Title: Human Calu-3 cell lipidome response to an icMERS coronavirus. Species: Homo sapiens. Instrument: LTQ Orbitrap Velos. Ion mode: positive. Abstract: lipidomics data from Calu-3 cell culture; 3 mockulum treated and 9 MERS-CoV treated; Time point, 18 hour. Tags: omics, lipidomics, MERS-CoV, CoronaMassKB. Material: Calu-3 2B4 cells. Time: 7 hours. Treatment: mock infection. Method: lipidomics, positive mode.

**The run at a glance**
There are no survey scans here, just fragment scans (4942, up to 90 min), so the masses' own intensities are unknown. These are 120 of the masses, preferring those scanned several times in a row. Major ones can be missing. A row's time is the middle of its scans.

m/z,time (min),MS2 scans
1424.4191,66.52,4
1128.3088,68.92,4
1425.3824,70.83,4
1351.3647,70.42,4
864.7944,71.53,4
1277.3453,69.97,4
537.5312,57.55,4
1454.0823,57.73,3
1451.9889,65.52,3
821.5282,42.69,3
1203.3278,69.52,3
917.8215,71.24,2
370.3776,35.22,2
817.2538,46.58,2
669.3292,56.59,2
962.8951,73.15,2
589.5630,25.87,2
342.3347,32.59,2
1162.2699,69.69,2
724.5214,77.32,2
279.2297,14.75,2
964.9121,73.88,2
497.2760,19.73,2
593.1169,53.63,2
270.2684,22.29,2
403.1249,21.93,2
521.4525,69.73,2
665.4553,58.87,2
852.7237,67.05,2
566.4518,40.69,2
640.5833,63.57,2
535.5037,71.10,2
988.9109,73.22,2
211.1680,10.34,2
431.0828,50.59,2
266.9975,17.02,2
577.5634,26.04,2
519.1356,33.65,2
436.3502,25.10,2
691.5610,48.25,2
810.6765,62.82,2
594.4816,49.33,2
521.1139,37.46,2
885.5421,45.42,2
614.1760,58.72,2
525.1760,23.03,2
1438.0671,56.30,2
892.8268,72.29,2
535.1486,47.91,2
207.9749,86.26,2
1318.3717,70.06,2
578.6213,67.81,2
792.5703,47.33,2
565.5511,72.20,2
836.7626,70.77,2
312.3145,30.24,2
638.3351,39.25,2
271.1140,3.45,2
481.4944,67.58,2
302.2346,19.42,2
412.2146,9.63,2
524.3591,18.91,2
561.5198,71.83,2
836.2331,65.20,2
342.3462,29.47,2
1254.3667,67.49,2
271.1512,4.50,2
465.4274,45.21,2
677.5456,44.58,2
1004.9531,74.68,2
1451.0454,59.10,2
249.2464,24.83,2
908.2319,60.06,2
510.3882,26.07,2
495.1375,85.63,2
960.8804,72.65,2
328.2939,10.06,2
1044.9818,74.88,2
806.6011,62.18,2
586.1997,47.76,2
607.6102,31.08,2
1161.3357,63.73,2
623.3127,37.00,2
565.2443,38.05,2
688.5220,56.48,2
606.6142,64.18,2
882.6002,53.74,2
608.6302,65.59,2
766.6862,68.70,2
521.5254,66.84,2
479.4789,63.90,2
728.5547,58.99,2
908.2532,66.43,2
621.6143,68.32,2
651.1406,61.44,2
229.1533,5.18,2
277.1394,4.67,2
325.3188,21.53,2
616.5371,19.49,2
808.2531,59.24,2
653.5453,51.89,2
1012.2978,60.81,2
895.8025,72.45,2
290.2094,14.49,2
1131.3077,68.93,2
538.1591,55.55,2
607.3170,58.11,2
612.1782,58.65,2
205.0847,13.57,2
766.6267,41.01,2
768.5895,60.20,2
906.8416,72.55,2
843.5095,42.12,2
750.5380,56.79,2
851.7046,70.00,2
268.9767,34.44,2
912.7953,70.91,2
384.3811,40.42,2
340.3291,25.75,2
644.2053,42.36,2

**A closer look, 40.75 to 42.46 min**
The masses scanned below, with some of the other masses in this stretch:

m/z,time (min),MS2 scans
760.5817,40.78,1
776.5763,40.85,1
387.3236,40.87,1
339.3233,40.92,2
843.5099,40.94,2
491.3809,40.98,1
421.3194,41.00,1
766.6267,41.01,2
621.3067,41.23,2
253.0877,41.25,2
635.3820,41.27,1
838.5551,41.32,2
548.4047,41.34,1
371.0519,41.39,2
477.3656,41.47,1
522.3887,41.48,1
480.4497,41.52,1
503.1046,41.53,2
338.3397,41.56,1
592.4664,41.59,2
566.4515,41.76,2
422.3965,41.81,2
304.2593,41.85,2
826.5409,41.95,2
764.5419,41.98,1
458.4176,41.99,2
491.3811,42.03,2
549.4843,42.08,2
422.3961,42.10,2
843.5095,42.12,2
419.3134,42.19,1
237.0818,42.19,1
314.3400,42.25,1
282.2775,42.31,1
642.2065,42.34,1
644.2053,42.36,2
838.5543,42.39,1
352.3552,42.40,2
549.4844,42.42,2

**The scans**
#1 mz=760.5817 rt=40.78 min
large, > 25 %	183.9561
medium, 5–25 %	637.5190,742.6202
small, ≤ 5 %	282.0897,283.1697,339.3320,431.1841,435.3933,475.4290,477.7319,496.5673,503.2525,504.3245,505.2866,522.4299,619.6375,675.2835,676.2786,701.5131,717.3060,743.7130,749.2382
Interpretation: Composition C42H83NO8P+; not identified further. A better scan would help confirm this. Estimated probability 0.90.

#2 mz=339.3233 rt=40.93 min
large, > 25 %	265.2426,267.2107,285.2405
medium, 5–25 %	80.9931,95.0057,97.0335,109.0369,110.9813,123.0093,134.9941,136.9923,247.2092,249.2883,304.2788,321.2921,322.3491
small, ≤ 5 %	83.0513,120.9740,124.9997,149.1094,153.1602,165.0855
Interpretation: Composition C22H43O2+; not identified further. A better scan would help confirm this. Some main peaks are unassigned, so the spectrum may be mixed.

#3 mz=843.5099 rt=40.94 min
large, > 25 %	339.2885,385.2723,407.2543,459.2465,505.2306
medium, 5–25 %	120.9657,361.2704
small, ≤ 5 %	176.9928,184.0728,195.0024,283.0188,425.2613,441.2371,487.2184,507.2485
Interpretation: Tentative composition C46H77NaO10P+.
Assigned peaks:
  505.2306 C25H39NaO7P+
  459.2465 C21H41NaO7P+
  385.2723 C25H37O3+
  361.2704 C21H38NaO3+
  339.2885 C21H39O3+
  195.0024 C3H9NaO6P+

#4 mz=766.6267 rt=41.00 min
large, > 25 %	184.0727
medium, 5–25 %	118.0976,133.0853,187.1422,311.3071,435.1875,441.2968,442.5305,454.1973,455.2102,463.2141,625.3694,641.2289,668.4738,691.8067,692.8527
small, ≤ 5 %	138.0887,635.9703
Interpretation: Low-mass fragments fit 133.0853 C6H13O3+, 118.0976 C4H12N3O+.

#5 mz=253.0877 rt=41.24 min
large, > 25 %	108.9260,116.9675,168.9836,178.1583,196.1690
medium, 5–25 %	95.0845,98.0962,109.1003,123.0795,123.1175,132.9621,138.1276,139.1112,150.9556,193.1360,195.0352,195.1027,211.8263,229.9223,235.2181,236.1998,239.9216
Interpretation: Low-mass fragments fit 139.1112 C9H15O+, 109.1003 C8H13+.

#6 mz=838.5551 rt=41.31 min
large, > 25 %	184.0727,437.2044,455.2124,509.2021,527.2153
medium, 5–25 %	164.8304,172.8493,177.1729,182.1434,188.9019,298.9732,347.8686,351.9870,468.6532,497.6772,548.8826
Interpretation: Tentative composition C46H81NO10P+. This ion alone may not settle the call. Some main peaks are unassigned, so the spectrum may be mixed.

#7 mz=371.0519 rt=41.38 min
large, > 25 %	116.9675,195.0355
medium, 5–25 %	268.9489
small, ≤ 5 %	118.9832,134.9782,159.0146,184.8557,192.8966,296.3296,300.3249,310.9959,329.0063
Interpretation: Likely metal adduct ion. Estimated probability 0.78.

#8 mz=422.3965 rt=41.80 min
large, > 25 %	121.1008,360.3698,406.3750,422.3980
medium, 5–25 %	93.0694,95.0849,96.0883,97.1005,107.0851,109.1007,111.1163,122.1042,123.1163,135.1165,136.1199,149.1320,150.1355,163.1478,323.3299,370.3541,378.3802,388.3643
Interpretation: Tentative composition C27H52NO2+. A better scan would help confirm this.

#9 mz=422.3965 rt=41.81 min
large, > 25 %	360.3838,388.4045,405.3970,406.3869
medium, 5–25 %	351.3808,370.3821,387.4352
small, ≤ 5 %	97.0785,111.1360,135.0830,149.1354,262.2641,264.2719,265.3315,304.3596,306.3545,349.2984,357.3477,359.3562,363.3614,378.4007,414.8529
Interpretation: Tentative composition C27H52NO2+. A better scan would help confirm this. Some main peaks are unassigned, so the spectrum may be mixed.

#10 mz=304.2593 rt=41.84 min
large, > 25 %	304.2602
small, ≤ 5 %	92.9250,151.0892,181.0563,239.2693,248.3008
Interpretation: Composition C18H35NNaO+; not identified further. This ion alone may not settle the call.

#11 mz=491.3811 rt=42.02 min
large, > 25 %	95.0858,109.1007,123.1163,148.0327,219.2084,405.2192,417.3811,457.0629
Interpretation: Likely formula C29H47NO4 ([M+NH4]+, ion C29H51N2O4+).

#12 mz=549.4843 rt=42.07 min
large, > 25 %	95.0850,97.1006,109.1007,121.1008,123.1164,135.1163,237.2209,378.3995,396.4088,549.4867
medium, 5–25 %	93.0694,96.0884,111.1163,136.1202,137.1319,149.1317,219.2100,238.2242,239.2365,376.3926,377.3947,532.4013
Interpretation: Likely formula C35H66O5 ([M+H-H2O]+, ion C35H65O4+). Estimated probability 0.87.
Assigned peaks:
  549.4867 C35H65O4+ (precursor)
  239.2365 C16H31O+
  237.2209 C16H29O+
  219.2100 C16H27+
  149.1317 C11H17+
  137.1319 C10H17+
  135.1163 C10H15+
  123.1164 C9H15+
  121.1008 C9H13+
  111.1163 C8H15+
  109.1007 C8H13+
  97.1006 C7H13+
  95.0850 C7H11+
  93.0694 C7H9+

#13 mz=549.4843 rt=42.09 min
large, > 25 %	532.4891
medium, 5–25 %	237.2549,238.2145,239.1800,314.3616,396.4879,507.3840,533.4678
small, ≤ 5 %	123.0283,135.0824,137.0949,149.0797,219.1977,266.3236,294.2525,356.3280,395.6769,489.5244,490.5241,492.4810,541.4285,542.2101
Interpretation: Composition C35H65O4+; not identified further. A better scan would help confirm this.

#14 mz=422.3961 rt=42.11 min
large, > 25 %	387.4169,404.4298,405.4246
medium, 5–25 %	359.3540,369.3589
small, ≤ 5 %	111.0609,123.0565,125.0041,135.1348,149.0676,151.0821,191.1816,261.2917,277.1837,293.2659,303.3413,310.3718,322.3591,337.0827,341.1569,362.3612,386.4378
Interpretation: Tentative composition C27H52NO2+. A better scan would help confirm this. Some main peaks are unassigned, so the spectrum may be mixed.

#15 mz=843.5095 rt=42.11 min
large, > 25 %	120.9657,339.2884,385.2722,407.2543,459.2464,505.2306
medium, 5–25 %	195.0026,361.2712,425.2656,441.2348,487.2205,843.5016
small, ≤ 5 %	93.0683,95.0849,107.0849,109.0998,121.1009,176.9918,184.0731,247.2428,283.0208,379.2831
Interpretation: Tentative composition C46H77NaO10P+.
Assigned peaks:
  505.2306 C25H39NaO7P+
  487.2205 C25H37NaO6P+
  459.2464 C21H41NaO7P+
  385.2722 C25H37O3+
  361.2712 C21H38NaO3+
  339.2884 C21H39O3+
  195.0026 C3H9NaO6P+
  176.9918 C3H7NaO5P+

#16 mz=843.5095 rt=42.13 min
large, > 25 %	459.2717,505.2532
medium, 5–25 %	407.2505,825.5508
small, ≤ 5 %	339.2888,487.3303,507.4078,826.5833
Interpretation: Tentative composition C46H77NaO10P+.

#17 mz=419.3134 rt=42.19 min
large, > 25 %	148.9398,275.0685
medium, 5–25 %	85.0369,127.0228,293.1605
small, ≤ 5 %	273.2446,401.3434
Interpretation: Tentative composition C26H43O4+. A better scan would help confirm this. Some main peaks are unassigned, so the spectrum may be mixed.

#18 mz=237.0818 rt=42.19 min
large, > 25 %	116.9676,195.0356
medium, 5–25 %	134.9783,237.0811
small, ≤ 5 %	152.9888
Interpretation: Likely inorganic or metal-containing ion. Estimated probability 0.93.

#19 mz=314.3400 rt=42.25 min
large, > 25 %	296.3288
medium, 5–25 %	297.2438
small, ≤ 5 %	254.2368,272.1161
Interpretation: Tentative composition C20H44NO+.

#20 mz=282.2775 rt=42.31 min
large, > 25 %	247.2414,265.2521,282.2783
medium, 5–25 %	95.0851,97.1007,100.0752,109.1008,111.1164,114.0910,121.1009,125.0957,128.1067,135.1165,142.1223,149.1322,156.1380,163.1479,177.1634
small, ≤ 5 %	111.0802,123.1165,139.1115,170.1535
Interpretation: A weak lead: FA 18:1 amide, C18H35NO, [M+H]+. Estimated probability 0.61.
Assigned peaks:
  282.2783 C18H36NO+ (precursor)
  265.2521 C18H33O+ loss of NH3
  247.2414 C18H31+ loss of H2O + NH3
  170.1535 C10H20NO+ loss of C8H16
  156.1380 C9H18NO+ loss of C9H18
  149.1322 C11H17+
  142.1223 C8H16NO+ loss of C10H20
  139.1115 C9H15O+ loss of C9H21N
  135.1165 C10H15+
  128.1067 C7H14NO+ loss of C11H22
  125.0957 C8H13O+ loss of C10H23N
  123.1165 C9H15+ loss of C9H21NO
  121.1009 C9H13+
  114.0910 C6H12NO+ loss of C12H24
  111.1164 C8H15+ loss of C10H21NO
  111.0802 C7H11O+ loss of C11H25N
  109.1008 C8H13+ loss of C10H23NO
  100.0752 C5H10NO+ loss of C13H26
  97.1007 C7H13+ loss of C11H23NO
  95.0851 C7H11+ loss of C11H25NO

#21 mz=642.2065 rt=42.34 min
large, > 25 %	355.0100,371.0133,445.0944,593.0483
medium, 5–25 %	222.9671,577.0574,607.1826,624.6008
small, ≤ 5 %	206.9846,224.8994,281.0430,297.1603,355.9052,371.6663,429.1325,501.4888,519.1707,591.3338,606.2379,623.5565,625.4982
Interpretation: Likely siloxane background ion. A better scan would help confirm this. Estimated probability 0.93.

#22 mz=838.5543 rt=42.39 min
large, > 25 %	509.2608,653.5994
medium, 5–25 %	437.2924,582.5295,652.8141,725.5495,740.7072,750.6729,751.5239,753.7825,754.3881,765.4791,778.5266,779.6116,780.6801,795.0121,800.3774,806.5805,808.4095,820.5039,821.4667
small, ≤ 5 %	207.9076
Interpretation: Tentative composition C46H81NO10P+. This ion alone may not settle the call. Estimated probability 0.65.
Assigned peaks:
  751.5239 C43H76O8P+ loss of C3H5NO2
  437.2924 C28H39NO3+•

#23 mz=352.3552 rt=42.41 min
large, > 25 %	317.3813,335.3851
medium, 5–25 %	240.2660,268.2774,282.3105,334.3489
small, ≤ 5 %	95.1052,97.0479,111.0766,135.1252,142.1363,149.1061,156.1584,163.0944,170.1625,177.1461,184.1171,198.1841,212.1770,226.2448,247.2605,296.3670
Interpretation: Composition C23H46NO+; not identified further. A better scan would help confirm this. Some main peaks are unassigned, so the spectrum may be mixed.

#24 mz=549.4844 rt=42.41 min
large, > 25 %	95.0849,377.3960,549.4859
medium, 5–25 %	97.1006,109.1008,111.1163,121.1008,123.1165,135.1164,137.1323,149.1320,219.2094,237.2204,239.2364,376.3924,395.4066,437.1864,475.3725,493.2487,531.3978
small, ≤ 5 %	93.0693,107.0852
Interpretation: Composition C35H65O4+; not identified further. Estimated probability 0.99. Class: Glycerolipids.
Assigned peaks:
  549.4859 C35H65O4+ (precursor)
  239.2364 C16H31O+
  237.2204 C16H29O+
  219.2094 C16H27+
  149.1320 C11H17+
  137.1323 C10H17+
  135.1164 C10H15+
  123.1165 C9H15+
  121.1008 C9H13+
  111.1163 C8H15+
  109.1008 C8H13+
  107.0852 C8H11+
  97.1006 C7H13+
  95.0849 C7H11+
  93.0693 C7H9+

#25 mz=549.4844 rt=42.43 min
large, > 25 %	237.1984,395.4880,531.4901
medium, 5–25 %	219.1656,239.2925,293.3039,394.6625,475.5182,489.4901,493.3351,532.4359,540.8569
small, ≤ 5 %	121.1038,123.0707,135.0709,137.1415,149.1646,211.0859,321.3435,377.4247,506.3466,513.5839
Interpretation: Tentative composition C35H65O4+. A better scan would help confirm this. Some main peaks are unassigned, so the spectrum may be mixed.

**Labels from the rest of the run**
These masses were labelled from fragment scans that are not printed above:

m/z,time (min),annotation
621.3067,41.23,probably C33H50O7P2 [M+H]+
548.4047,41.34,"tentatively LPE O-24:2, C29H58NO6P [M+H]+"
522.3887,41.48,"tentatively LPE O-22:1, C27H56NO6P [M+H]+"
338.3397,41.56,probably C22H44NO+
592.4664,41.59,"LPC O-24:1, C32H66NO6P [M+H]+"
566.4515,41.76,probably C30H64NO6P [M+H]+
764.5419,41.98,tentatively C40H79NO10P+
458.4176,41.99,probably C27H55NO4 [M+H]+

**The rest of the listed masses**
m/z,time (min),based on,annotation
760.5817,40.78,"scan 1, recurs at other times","probably C42H83NO8P+ (perhaps background, or a peak's tail)"
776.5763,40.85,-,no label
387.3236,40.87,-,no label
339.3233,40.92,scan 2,probably C22H43O2+ (the spectrum may be mixed)
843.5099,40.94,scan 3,tentatively C46H77NaO10P+
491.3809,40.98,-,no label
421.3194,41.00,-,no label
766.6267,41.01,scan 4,no label
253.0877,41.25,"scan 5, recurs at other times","no label (perhaps background, or a peak's tail)"
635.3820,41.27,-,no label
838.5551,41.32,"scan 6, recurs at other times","tentatively C46H81NO10P+ (the spectrum may be mixed) (perhaps background, or a peak's tail)"
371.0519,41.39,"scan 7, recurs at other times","probably a metal adduct ion (perhaps background, or a peak's tail)"
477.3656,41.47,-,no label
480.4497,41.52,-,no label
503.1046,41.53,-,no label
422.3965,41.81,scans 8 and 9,tentatively C27H52NO2+
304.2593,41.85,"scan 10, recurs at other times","probably C18H35NNaO+ (perhaps background, or a peak's tail)"
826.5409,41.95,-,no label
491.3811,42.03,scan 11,probably C29H47NO4 [M+NH4]+
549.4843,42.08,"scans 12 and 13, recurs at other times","probably C35H66O5 [M+H-H2O]+ (perhaps background, or a peak's tail)"
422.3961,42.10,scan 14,tentatively C27H52NO2+ (the spectrum may be mixed)
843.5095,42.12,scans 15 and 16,tentatively C46H77NaO10P+
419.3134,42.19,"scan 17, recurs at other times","tentatively C26H43O4+ (the spectrum may be mixed) (perhaps background, or a peak's tail)"
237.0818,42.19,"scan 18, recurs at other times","probably an inorganic or metal-containing ion (perhaps background, or a peak's tail)"
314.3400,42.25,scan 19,tentatively C20H44NO+
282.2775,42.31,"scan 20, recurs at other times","tentatively FA 18:1 amide, C18H35NO [M+H]+, usually a lab contaminant (perhaps background, or a peak's tail)"
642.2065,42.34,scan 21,probably a siloxane background ion
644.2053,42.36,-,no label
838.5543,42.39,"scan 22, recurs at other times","tentatively C46H81NO10P+ (perhaps background, or a peak's tail)"
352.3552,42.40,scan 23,probably C23H46NO+ (the spectrum may be mixed)
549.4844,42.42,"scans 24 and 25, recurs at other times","C35H65O4+ (perhaps background, or a peak's tail)"